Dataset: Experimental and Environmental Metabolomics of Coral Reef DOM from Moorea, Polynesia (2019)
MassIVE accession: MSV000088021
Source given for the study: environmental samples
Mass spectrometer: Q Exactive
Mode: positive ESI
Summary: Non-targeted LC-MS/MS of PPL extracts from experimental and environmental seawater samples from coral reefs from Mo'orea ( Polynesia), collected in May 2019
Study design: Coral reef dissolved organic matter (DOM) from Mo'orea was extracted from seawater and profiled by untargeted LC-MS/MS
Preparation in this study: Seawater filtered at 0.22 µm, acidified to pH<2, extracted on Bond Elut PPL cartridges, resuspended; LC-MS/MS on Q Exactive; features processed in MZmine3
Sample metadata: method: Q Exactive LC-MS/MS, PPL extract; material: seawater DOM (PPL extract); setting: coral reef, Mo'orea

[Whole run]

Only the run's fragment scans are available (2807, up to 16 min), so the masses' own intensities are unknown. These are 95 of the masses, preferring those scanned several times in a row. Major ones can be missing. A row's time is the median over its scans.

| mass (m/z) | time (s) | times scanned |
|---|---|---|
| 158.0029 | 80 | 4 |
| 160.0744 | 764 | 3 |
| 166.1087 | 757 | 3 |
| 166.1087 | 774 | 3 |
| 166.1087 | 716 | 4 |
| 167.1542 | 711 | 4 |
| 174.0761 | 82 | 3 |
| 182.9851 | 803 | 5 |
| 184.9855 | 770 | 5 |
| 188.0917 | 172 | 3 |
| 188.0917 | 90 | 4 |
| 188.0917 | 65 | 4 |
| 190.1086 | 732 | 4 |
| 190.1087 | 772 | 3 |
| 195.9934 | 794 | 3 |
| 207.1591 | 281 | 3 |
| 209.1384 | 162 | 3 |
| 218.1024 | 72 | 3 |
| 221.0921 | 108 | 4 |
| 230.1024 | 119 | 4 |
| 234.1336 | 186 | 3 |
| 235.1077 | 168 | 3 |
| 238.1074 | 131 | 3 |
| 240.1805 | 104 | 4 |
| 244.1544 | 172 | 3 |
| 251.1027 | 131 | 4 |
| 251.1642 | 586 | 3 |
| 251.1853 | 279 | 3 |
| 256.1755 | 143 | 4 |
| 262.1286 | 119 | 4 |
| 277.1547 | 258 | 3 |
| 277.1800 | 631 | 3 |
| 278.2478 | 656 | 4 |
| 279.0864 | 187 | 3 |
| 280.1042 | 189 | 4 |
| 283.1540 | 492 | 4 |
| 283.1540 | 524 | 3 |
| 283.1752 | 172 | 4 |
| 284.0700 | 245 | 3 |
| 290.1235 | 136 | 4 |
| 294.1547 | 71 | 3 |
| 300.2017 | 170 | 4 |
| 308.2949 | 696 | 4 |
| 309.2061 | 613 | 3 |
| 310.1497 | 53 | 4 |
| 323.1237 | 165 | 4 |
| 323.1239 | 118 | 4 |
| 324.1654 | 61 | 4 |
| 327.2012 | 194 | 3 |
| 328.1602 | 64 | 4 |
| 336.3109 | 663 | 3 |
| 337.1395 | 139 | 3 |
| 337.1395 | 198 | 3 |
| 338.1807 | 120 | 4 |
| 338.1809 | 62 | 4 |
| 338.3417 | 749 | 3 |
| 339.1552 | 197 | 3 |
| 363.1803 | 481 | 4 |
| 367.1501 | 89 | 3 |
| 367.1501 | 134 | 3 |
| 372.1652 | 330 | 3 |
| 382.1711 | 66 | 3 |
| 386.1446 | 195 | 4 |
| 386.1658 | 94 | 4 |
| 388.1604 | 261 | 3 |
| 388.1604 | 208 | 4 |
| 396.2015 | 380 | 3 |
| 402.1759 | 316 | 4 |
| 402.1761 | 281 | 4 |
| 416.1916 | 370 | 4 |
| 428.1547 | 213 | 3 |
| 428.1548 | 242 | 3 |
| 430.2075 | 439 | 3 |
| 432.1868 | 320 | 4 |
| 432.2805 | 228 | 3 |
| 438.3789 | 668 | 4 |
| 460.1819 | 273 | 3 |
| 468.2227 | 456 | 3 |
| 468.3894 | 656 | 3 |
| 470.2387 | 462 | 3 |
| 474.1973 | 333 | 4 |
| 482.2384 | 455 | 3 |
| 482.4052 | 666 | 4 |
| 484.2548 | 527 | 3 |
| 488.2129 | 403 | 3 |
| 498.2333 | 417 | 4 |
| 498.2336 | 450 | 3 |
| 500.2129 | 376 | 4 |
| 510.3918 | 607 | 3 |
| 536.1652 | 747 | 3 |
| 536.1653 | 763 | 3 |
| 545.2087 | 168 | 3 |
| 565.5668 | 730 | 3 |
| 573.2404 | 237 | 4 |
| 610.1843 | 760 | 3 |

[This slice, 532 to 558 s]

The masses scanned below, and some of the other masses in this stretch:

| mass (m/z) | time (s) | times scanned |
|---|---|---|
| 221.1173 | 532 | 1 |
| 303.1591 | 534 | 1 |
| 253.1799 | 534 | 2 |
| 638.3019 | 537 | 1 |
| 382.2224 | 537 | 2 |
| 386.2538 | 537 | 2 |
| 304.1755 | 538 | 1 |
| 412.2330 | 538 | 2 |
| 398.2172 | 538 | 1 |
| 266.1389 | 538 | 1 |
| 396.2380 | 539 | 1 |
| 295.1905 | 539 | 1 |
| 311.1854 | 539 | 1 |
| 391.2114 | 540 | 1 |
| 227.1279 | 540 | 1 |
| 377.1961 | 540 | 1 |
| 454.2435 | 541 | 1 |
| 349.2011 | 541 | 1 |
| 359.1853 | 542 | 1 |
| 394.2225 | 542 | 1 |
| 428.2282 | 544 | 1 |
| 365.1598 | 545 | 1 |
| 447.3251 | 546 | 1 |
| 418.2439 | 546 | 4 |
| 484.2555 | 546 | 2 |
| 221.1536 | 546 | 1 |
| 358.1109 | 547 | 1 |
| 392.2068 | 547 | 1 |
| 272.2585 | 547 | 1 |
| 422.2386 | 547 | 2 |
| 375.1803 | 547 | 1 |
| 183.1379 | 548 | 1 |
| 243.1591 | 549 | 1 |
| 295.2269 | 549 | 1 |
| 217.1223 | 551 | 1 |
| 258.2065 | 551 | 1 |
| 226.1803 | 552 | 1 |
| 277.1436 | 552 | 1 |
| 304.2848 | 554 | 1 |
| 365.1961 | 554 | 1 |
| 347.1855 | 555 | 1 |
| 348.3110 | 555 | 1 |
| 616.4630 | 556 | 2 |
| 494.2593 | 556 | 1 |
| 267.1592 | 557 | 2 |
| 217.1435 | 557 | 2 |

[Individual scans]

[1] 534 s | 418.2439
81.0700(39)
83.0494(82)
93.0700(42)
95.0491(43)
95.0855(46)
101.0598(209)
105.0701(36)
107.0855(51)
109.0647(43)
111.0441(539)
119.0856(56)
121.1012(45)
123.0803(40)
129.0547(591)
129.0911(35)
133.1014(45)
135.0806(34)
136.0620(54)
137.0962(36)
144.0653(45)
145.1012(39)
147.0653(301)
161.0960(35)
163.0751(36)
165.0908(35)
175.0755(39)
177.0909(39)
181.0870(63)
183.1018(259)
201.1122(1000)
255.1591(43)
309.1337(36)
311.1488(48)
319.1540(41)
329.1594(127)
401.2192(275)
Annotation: The ion is C20H36NO8+.
Peak assignments:
- 83.0494 C5H7O+
- 93.0700 C7H9+
- 95.0491 C6H7O+
- 95.0855 C7H11+
- 101.0598 C5H9O2+
- 107.0855 C8H11+
- 109.0647 C7H9O+
- 111.0441 C6H7O2+
- 119.0856 C9H11+
- 121.1012 C9H13+
- 129.0547 C6H9O3+
- 133.1014 C10H13+
- 147.0653 C6H11O4+
- 181.0870 C10H13O3+
- 183.1018 C10H15O3+
- 201.1122 C10H17O4+
- 255.1591 C14H23O4+
- 319.1540 C18H23O5+
- 329.1594 C16H25O7+

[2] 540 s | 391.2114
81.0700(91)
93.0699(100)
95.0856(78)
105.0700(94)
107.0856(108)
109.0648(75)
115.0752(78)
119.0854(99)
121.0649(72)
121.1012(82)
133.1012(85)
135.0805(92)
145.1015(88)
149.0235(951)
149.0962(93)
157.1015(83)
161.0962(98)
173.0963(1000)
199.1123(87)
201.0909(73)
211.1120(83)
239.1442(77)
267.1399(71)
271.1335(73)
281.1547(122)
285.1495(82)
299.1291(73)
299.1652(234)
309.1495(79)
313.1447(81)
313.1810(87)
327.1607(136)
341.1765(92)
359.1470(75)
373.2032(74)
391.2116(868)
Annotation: Likely formula C22H30O6 ([M+H]+, ion C22H31O6+).
Peak assignments:
- 81.0700 C6H9+
- 93.0699 C7H9+
- 95.0856 C7H11+
- 105.0700 C8H9+
- 107.0856 C8H11+
- 109.0648 C7H9O+
- 115.0752 C6H11O2+
- 119.0854 C9H11+
- 121.0649 C8H9O+
- 121.1012 C9H13+
- 133.1012 C10H13+
- 135.0805 C9H11O+
- 145.1015 C11H13+
- 149.0235 C8H5O3+
- 149.0962 C10H13O+
- 157.1015 C12H13+
- 161.0962 C11H13O+
- 173.0963 C12H13O+
- 199.1123 C14H15O+
- 201.0909 C13H13O2+
- 211.1120 C15H15O+
- 271.1335 C17H19O3+
- 281.1547 C19H21O2+
- 285.1495 C18H21O3+
- 299.1652 C19H23O3+
- 309.1495 C20H21O3+
- 313.1810 C20H25O3+
- 391.2116 C22H31O6+ (precursor)

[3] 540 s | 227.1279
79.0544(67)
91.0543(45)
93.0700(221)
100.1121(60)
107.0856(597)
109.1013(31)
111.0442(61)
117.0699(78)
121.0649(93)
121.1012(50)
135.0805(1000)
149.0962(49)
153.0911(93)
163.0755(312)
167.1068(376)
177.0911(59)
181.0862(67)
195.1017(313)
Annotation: The ion is C12H19O4+. This scan alone may not settle the call.
Peak assignments:
- 79.0544 C6H7+
- 91.0543 C7H7+
- 93.0700 C7H9+
- 107.0856 C8H11+
- 111.0442 C6H7O2+
- 117.0699 C9H9+
- 121.0649 C8H9O+
- 121.1012 C9H13+
- 135.0805 C9H11O+
- 149.0962 C10H13O+
- 153.0911 C9H13O2+
- 163.0755 C10H11O2+
- 167.1068 C10H15O2+
- 177.0911 C11H13O2+
- 181.0862 C10H13O3+
- 195.1017 C11H15O3+

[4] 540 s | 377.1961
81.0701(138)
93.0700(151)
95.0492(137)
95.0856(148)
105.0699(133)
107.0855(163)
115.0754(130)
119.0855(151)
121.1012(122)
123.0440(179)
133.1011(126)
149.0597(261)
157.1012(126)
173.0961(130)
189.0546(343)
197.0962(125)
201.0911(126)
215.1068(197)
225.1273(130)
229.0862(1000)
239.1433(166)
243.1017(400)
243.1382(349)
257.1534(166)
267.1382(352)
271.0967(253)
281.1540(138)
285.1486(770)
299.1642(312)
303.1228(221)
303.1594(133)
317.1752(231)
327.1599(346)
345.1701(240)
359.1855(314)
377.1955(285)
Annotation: The ion is C21H29O6+.
Peak assignments:
- 81.0701 C6H9+
- 93.0700 C7H9+
- 95.0492 C6H7O+
- 95.0856 C7H11+
- 105.0699 C8H9+
- 107.0855 C8H11+
- 115.0754 C6H11O2+
- 119.0855 C9H11+
- 121.1012 C9H13+
- 123.0440 C7H7O2+
- 133.1011 C10H13+
- 149.0597 C9H9O2+
- 157.1012 C12H13+
- 173.0961 C12H13O+
- 189.0546 C11H9O3+
- 197.0962 C14H13O+
- 201.0911 C13H13O2+
- 215.1068 C14H15O2+
- 225.1273 C16H17O+
- 229.0862 C14H13O3+
- 239.1433 C17H19O+
- 243.1017 C15H15O3+
- 243.1382 C16H19O2+
- 257.1534 C17H21O2+
- 267.1382 C18H19O2+
- 281.1540 C19H21O2+
- 285.1486 C18H21O3+
- 299.1642 C19H23O3+
- 303.1228 C17H19O5+
- 303.1594 C18H23O4+
- 317.1752 C19H25O4+
- 327.1599 C20H23O4+
- 345.1701 C20H25O5+
- 359.1855 C21H27O5+
- 377.1955 C21H29O6+ (precursor)

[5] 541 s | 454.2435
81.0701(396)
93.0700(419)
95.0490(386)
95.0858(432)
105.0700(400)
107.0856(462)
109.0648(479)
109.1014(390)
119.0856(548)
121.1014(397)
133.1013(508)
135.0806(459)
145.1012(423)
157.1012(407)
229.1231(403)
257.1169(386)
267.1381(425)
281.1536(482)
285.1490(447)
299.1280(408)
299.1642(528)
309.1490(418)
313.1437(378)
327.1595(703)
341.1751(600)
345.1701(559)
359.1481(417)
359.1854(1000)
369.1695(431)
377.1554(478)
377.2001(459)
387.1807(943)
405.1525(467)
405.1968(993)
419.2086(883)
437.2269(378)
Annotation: Likely formula C23H32O8 ([M+NH4]+, ion C23H36NO8+). Likely class: Prenol lipids.
Peak assignments:
- 81.0701 C6H9+
- 93.0700 C7H9+
- 95.0490 C6H7O+
- 95.0858 C7H11+
- 105.0700 C8H9+
- 107.0856 C8H11+
- 109.0648 C7H9O+
- 109.1014 C8H13+
- 119.0856 C9H11+
- 121.1014 C9H13+
- 133.1013 C10H13+
- 135.0806 C9H11O+
- 145.1012 C11H13+
- 157.1012 C12H13+
- 229.1231 C15H17O2+
- 309.1490 C20H21O3+
- 327.1595 C20H23O4+
- 341.1751 C21H25O4+
- 345.1701 C20H25O5+
- 359.1481 C20H23O6+
- 359.1854 C21H27O5+
- 369.1695 C22H25O5+
- 387.1807 C22H27O6+

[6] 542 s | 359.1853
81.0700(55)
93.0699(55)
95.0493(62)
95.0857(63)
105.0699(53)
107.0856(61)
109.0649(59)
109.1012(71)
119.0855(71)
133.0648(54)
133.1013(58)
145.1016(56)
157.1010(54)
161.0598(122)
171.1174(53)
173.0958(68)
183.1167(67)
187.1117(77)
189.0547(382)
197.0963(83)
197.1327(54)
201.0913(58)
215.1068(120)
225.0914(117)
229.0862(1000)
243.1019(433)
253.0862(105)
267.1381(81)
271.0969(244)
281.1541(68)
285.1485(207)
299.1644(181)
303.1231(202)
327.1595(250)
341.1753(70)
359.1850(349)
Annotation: The ion is C21H27O5+.
Peak assignments:
- 81.0700 C6H9+
- 93.0699 C7H9+
- 95.0493 C6H7O+
- 95.0857 C7H11+
- 105.0699 C8H9+
- 107.0856 C8H11+
- 109.0649 C7H9O+
- 109.1012 C8H13+
- 119.0855 C9H11+
- 133.0648 C9H9O+
- 133.1013 C10H13+
- 145.1016 C11H13+
- 157.1010 C12H13+
- 161.0598 C10H9O2+
- 171.1174 C13H15+
- 173.0958 C12H13O+
- 183.1167 C14H15+
- 187.1117 C13H15O+
- 189.0547 C11H9O3+
- 197.0963 C14H13O+
- 197.1327 C15H17+
- 201.0913 C13H13O2+
- 215.1068 C14H15O2+
- 225.0914 C15H13O2+
- 229.0862 C14H13O3+
- 243.1019 C15H15O3+
- 267.1381 C18H19O2+
- 271.0969 C16H15O4+
- 281.1541 C19H21O2+
- 285.1485 C18H21O3+
- 299.1644 C19H23O3+
- 303.1231 C17H19O5+
- 327.1595 C20H23O4+
- 341.1753 C21H25O4+
- 359.1850 C21H27O5+ (precursor)

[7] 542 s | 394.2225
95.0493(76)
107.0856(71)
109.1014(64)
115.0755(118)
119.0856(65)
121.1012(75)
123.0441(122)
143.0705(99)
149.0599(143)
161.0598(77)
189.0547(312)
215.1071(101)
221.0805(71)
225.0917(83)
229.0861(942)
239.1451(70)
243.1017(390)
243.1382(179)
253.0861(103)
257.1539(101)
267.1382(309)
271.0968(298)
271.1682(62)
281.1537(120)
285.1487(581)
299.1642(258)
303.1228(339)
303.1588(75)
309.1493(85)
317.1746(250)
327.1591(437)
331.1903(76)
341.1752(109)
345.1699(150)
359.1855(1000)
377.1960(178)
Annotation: Likely formula C21H28O6 ([M+NH4]+, ion C21H32NO6+).
Peak assignments:
- 95.0493 C6H7O+
- 107.0856 C8H11+
- 109.1014 C8H13+
- 115.0755 C6H11O2+
- 119.0856 C9H11+
- 121.1012 C9H13+
- 123.0441 C7H7O2+
- 143.0705 C7H11O3+
- 149.0599 C9H9O2+
- 161.0598 C10H9O2+
- 189.0547 C11H9O3+
- 215.1071 C14H15O2+
- 221.0805 C12H13O4+
- 243.1382 C16H19O2+
- 257.1539 C17H21O2+
- 267.1382 C18H19O2+
- 281.1537 C19H21O2+
- 285.1487 C18H21O3+
- 299.1642 C19H23O3+
- 303.1588 C18H23O4+
- 309.1493 C20H21O3+
- 317.1746 C19H25O4+
- 327.1591 C20H23O4+
- 331.1903 C20H27O4+
- 341.1752 C21H25O4+
- 345.1699 C20H25O5+
- 359.1855 C21H27O5+
- 377.1960 C21H29O6+

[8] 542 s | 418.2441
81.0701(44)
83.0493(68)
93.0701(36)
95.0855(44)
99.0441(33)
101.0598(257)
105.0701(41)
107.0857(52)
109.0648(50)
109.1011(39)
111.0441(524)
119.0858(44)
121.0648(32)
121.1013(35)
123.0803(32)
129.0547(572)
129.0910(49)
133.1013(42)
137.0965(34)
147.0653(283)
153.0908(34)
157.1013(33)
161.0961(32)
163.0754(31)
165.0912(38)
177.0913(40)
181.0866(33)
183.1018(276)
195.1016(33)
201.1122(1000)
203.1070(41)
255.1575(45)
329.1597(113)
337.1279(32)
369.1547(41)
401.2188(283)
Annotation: The ion is C20H36NO8+.
Peak assignments:
- 81.0701 C6H9+
- 83.0493 C5H7O+
- 95.0855 C7H11+
- 101.0598 C5H9O2+
- 105.0701 C8H9+
- 107.0857 C8H11+
- 109.0648 C7H9O+
- 111.0441 C6H7O2+
- 119.0858 C9H11+
- 129.0547 C6H9O3+
- 129.0910 C7H13O2+
- 133.1013 C10H13+
- 147.0653 C6H11O4+
- 183.1018 C10H15O3+
- 201.1122 C10H17O4+
- 203.1070 C13H15O2+
- 329.1597 C16H25O7+

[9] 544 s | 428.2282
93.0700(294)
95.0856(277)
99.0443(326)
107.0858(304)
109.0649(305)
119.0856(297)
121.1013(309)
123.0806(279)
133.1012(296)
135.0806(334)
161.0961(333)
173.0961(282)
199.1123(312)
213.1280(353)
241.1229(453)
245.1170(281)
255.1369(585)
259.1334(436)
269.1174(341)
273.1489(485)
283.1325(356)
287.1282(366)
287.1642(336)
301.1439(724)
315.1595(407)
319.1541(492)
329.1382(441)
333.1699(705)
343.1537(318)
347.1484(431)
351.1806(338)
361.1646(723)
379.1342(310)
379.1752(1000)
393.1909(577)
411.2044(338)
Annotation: Likely formula C21H30O8 ([M+NH4]+, ion C21H34NO8+).
Peak assignments:
- 93.0700 C7H9+
- 95.0856 C7H11+
- 99.0443 C5H7O2+
- 107.0858 C8H11+
- 109.0649 C7H9O+
- 119.0856 C9H11+
- 121.1013 C9H13+
- 123.0806 C8H11O+
- 133.1012 C10H13+
- 135.0806 C9H11O+
- 161.0961 C11H13O+
- 173.0961 C12H13O+
- 199.1123 C14H15O+
- 213.1280 C15H17O+
- 283.1325 C18H19O3+
- 287.1642 C18H23O3+
- 301.1439 C18H21O4+
- 315.1595 C19H23O4+
- 319.1541 C18H23O5+
- 329.1382 C19H21O5+
- 333.1699 C19H25O5+
- 343.1537 C20H23O5+
- 347.1484 C19H23O6+
- 351.1806 C19H27O6+
- 361.1646 C20H25O6+
- 379.1752 C20H27O7+
- 393.1909 C21H29O7+

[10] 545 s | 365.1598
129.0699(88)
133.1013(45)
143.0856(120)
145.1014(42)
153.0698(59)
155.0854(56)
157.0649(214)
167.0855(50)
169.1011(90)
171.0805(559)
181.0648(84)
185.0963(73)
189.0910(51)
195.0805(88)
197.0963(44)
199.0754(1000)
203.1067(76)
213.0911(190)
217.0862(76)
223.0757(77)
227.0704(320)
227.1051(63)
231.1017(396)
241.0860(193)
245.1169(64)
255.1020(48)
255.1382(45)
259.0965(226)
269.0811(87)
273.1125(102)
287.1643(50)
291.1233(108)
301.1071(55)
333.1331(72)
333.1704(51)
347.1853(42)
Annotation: Likely formula C19H24O7 ([M+H]+, ion C19H25O7+).
Peak assignments:
- 129.0699 C10H9+
- 133.1013 C10H13+
- 143.0856 C11H11+
- 145.1014 C11H13+
- 153.0698 C12H9+
- 155.0854 C12H11+
- 157.0649 C11H9O+
- 167.0855 C13H11+
- 169.1011 C13H13+
- 171.0805 C12H11O+
- 181.0648 C13H9O+
- 185.0963 C13H13O+
- 189.0910 C12H13O2+
- 195.0805 C14H11O+
- 197.0963 C14H13O+
- 199.0754 C13H11O2+
- 203.1067 C13H15O2+
- 213.0911 C14H13O2+
- 217.0862 C13H13O3+
- 231.1017 C14H15O3+
- 245.1169 C15H17O3+
- 255.1020 C16H15O3+
- 255.1382 C17H19O2+
- 259.0965 C15H15O4+
- 269.0811 C16H13O4+
- 273.1125 C16H17O4+
- 287.1643 C18H23O3+
- 291.1233 C16H19O5+
- 301.1071 C17H17O5+
- 333.1331 C18H21O6+

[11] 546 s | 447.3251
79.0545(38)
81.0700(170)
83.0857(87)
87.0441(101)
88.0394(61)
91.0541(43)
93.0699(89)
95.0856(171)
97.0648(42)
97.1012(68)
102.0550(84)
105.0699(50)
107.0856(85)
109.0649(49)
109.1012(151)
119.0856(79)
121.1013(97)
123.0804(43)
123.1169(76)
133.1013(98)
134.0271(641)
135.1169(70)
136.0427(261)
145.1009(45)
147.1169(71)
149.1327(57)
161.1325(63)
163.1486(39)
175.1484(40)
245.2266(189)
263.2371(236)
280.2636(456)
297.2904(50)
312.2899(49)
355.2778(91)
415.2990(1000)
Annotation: Precursor loses CH4O to 415.2990. Small ions: 161.1325 C12H17+, 149.1327 C11H17+, 147.1169 C11H15+, 135.1169 C10H15+, 133.1013 C10H13+, 123.1169 C9H15+, 121.1013 C9H13+, 119.0856 C9H11+, 109.1012 C8H13+, 107.0856 C8H11+, 105.0699 C8H9+, 102.0550 C4H8NO2+, 97.1012 C7H13+, 95.0856 C7H11+, 93.0699 C7H9+, 88.0394 C3H6NO2+, 87.0441 C4H7O2+, 83.0857 C6H11+, 81.0700 C6H9+. Tentative formulas, best first: C23H47N2O4S+, score 0.36. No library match.

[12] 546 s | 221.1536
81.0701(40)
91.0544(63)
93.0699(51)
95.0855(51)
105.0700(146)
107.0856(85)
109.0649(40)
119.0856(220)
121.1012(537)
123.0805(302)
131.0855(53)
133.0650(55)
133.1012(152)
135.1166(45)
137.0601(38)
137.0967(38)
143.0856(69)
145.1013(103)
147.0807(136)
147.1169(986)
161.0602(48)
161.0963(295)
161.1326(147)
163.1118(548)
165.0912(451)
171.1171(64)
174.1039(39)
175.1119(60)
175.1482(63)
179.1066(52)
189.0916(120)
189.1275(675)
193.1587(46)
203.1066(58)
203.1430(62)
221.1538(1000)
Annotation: The ion is C14H21O2+.
Peak assignments:
- 81.0701 C6H9+
- 91.0544 C7H7+
- 93.0699 C7H9+
- 95.0855 C7H11+
- 105.0700 C8H9+
- 107.0856 C8H11+
- 109.0649 C7H9O+
- 119.0856 C9H11+
- 121.1012 C9H13+
- 123.0805 C8H11O+
- 131.0855 C10H11+
- 133.0650 C9H9O+
- 133.1012 C10H13+
- 135.1166 C10H15+
- 143.0856 C11H11+
- 145.1013 C11H13+
- 147.0807 C10H11O+
- 147.1169 C11H15+
- 161.0963 C11H13O+
- 161.1326 C12H17+
- 163.1118 C11H15O+
- 165.0912 C10H13O2+
- 171.1171 C13H15+
- 175.1119 C12H15O+
- 175.1482 C13H19+
- 179.1066 C11H15O2+
- 189.1275 C13H17O+
- 193.1587 C13H21O+
- 203.1430 C14H19O+
- 221.1538 C14H21O2+ (precursor)

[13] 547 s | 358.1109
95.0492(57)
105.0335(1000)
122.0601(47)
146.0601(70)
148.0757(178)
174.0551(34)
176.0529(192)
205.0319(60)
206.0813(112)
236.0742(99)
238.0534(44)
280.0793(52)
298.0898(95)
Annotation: Likely formula C19H19NO4S ([M+H]+, ion C19H20NO4S+).
Candidates for C19H19NO4S [M+H]+, with the chance of each:
- COC(=O)C(CSCC(=O)c1ccccc1)NC(=O)c1ccccc1 (in silico), p=10%
- none of these, p=90%
Peak assignments:
- 95.0492 C6H7O+
- 105.0335 C7H5O+
- 122.0601 C7H8NO+
- 146.0601 C9H8NO+
- 148.0757 C9H10NO+
- 176.0529 C10H10NS+
- 205.0319 C11H9O2S+
- 206.0813 C11H12NO3+
- 236.0742 C12H14NO2S+
- 238.0534 C11H12NO3S+
- 280.0793 C17H14NOS+
- 298.0898 C17H16NO2S+

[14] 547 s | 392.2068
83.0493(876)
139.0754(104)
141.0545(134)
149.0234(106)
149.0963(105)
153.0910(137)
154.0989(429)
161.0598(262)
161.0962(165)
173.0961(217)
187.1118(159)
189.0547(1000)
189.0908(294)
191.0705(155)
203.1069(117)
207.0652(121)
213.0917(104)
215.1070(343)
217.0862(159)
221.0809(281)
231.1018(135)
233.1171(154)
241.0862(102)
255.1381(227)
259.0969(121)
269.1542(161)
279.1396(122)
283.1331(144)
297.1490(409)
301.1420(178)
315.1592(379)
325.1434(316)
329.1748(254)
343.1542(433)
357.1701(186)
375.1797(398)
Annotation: Likely formula C21H26O6 ([M+NH4]+, ion C21H30NO6+).
Peak assignments:
- 83.0493 C5H7O+
- 139.0754 C8H11O2+
- 141.0545 C7H9O3+
- 149.0234 C8H5O3+
- 149.0963 C10H13O+
- 153.0910 C9H13O2+
- 161.0598 C10H9O2+
- 161.0962 C11H13O+
- 173.0961 C12H13O+
- 187.1118 C13H15O+
- 189.0547 C11H9O3+
- 189.0908 C12H13O2+
- 191.0705 C11H11O3+
- 203.1069 C13H15O2+
- 207.0652 C11H11O4+
- 213.0917 C14H13O2+
- 215.1070 C14H15O2+
- 217.0862 C13H13O3+
- 221.0809 C12H13O4+
- 231.1018 C14H15O3+
- 233.1171 C14H17O3+
- 255.1381 C17H19O2+
- 259.0969 C15H15O4+
- 269.1542 C18H21O2+
- 283.1331 C18H19O3+
- 297.1490 C19H21O3+
- 315.1592 C19H23O4+
- 325.1434 C20H21O4+
- 329.1748 C20H25O4+
- 343.1542 C20H23O5+
- 357.1701 C21H25O5+
- 375.1797 C21H27O6+

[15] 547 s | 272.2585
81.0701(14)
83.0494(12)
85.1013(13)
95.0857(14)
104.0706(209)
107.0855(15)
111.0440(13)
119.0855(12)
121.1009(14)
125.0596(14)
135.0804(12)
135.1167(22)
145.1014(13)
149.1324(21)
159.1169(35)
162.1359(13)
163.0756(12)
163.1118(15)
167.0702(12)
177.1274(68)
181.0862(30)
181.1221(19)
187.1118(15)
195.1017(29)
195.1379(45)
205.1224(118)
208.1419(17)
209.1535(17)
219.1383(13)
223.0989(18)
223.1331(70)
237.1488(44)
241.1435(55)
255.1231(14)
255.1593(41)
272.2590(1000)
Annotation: The ion is C16H34NO2+. This scan alone may not settle the call.

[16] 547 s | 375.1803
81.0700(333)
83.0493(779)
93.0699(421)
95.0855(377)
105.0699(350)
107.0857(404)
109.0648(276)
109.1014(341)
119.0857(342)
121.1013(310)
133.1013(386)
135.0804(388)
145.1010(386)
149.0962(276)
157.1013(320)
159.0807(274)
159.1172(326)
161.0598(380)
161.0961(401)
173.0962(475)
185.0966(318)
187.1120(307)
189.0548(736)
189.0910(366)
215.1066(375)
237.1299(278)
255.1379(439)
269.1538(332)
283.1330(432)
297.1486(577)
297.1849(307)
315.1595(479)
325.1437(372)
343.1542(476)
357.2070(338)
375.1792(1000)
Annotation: Appears at about the same time as scan 14, and the two masses fit one molecule, C21H26O6, as [M+NH4]+ there and [M+H]+ here. So this ion is probably C21H27O6+.
Peak assignments:
- 81.0700 C6H9+
- 83.0493 C5H7O+
- 93.0699 C7H9+
- 95.0855 C7H11+
- 105.0699 C8H9+
- 107.0857 C8H11+
- 109.0648 C7H9O+
- 109.1014 C8H13+
- 119.0857 C9H11+
- 121.1013 C9H13+
- 133.1013 C10H13+
- 135.0804 C9H11O+
- 145.1010 C11H13+
- 149.0962 C10H13O+
- 157.1013 C12H13+
- 159.0807 C11H11O+
- 159.1172 C12H15+
- 161.0598 C10H9O2+
- 161.0961 C11H13O+
- 173.0962 C12H13O+
- 185.0966 C13H13O+
- 187.1120 C13H15O+
- 189.0548 C11H9O3+
- 189.0910 C12H13O2+
- 215.1066 C14H15O2+
- 255.1379 C17H19O2+
- 269.1538 C18H21O2+
- 283.1330 C18H19O3+
- 297.1486 C19H21O3+
- 297.1849 C20H25O2+
- 315.1595 C19H23O4+
- 325.1437 C20H21O4+
- 343.1542 C20H23O5+
- 375.1792 C21H27O6+ (precursor)

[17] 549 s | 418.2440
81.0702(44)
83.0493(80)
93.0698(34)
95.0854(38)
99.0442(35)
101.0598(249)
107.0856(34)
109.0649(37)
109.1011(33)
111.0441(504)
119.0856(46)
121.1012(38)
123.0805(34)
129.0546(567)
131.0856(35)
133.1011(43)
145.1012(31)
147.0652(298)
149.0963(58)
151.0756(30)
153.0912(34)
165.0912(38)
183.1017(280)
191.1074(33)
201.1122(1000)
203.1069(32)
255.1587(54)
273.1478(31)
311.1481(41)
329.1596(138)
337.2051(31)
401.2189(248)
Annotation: The ion is C20H36NO8+.
Peak assignments:
- 81.0702 C6H9+
- 83.0493 C5H7O+
- 101.0598 C5H9O2+
- 111.0441 C6H7O2+
- 119.0856 C9H11+
- 129.0546 C6H9O3+
- 133.1011 C10H13+
- 147.0652 C6H11O4+
- 149.0963 C10H13O+
- 183.1017 C10H15O3+
- 201.1122 C10H17O4+
- 255.1587 C14H23O4+
- 329.1596 C16H25O7+

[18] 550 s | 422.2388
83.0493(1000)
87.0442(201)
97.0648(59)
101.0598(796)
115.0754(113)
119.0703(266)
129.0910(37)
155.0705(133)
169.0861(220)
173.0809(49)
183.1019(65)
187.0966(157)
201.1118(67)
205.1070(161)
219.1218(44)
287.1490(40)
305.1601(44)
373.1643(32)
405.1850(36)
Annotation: Likely formula C19H32O9 ([M+NH4]+, ion C19H36NO9+).
Peak assignments:
- 83.0493 C5H7O+
- 87.0442 C4H7O2+
- 97.0648 C6H9O+
- 101.0598 C5H9O2+
- 115.0754 C6H11O2+
- 119.0703 C5H11O3+
- 155.0705 C8H11O3+
- 169.0861 C9H13O3+
- 173.0809 C8H13O4+
- 183.1019 C10H15O3+
- 187.0966 C9H15O4+
- 201.1118 C10H17O4+
- 205.1070 C9H17O5+
- 287.1490 C14H23O6+
- 305.1601 C14H25O7+

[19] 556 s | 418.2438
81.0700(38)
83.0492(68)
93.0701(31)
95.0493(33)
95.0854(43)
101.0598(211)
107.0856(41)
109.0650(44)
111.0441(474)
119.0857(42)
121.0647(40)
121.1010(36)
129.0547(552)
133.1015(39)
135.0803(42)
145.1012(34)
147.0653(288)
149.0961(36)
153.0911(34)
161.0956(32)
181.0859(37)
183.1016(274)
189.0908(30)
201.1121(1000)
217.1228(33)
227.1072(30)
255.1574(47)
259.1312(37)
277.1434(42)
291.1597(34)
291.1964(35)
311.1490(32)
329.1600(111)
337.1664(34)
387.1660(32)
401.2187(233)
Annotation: The ion is C20H36NO8+.
Peak assignments:
- 83.0492 C5H7O+
- 95.0854 C7H11+
- 101.0598 C5H9O2+
- 107.0856 C8H11+
- 109.0650 C7H9O+
- 111.0441 C6H7O2+
- 119.0857 C9H11+
- 121.0647 C8H9O+
- 129.0547 C6H9O3+
- 135.0803 C9H11O+
- 147.0653 C6H11O4+
- 183.1016 C10H15O3+
- 201.1121 C10H17O4+
- 329.1600 C16H25O7+

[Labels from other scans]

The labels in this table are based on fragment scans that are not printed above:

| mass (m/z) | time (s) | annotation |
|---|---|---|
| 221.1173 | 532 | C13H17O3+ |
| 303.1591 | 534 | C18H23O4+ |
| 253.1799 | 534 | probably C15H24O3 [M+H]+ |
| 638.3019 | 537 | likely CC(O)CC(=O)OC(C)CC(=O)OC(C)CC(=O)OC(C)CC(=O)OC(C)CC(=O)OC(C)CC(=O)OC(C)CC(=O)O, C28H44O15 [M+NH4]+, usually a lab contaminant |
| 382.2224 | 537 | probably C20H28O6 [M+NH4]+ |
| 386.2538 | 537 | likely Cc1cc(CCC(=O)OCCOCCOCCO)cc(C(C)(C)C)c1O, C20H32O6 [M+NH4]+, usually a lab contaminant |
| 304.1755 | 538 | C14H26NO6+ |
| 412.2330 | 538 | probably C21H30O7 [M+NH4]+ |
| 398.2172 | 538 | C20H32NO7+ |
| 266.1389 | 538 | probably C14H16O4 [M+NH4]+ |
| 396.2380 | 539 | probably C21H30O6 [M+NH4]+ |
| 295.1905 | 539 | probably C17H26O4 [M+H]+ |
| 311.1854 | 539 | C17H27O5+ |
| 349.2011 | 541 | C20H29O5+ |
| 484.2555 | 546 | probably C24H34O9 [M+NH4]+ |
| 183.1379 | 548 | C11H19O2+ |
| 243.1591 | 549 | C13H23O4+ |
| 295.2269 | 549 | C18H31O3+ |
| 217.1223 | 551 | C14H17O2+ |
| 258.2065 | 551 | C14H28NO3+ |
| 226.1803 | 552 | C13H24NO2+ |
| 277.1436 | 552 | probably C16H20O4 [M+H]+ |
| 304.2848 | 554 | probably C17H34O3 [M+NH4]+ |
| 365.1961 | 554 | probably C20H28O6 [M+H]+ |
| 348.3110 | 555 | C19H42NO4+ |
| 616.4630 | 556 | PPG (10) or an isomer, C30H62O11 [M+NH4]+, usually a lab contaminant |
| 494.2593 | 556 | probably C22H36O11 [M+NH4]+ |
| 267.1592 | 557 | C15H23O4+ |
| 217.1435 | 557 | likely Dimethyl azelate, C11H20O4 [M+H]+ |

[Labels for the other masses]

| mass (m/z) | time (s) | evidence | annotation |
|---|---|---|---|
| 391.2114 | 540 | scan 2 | probably C22H30O6 [M+H]+ |
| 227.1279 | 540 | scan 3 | probably C12H19O4+ |
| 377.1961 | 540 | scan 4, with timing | probably [M+H-H2O]+ of the molecule that gives 412.2330 (C21H30O7) |
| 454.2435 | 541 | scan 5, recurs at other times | probably C23H32O8 [M+NH4]+ (perhaps background, or a peak's tail) |
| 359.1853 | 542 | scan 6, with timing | probably [M+H-2H2O]+ of the molecule that gives 412.2330 (C21H30O7) |
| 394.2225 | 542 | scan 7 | probably C21H28O6 [M+NH4]+ |
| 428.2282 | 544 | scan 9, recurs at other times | probably C21H30O8 [M+NH4]+ (perhaps background, or a peak's tail) |
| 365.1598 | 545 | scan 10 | probably C19H24O7 [M+H]+ |
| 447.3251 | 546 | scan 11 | unlabelled |
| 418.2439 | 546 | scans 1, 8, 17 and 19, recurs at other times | C20H36NO8+ (perhaps background, or a peak's tail) |
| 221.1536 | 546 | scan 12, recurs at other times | C14H21O2+ (perhaps background, or a peak's tail) |
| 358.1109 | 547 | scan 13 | probably C19H19NO4S [M+H]+ |
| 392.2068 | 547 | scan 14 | probably C21H26O6 [M+NH4]+ |
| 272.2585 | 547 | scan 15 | probably C16H34NO2+ |
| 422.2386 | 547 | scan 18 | probably C19H32O9 [M+NH4]+ |
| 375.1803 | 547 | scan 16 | C21H27O6+ |
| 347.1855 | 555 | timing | probably [M+H-H2O]+ of the molecule that gives 365.1961 (C20H28O6) |

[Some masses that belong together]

- At 538 s, 3 masses probably come from one molecule, C21H30O7: 412.2330 [M+NH4]+, 377.1961 [M+H-H2O]+ and 359.1853 [M+H-2H2O]+.
- At 554 s, 2 masses probably come from one molecule, C20H28O6: 365.1961 [M+H]+ and 347.1855 [M+H-H2O]+.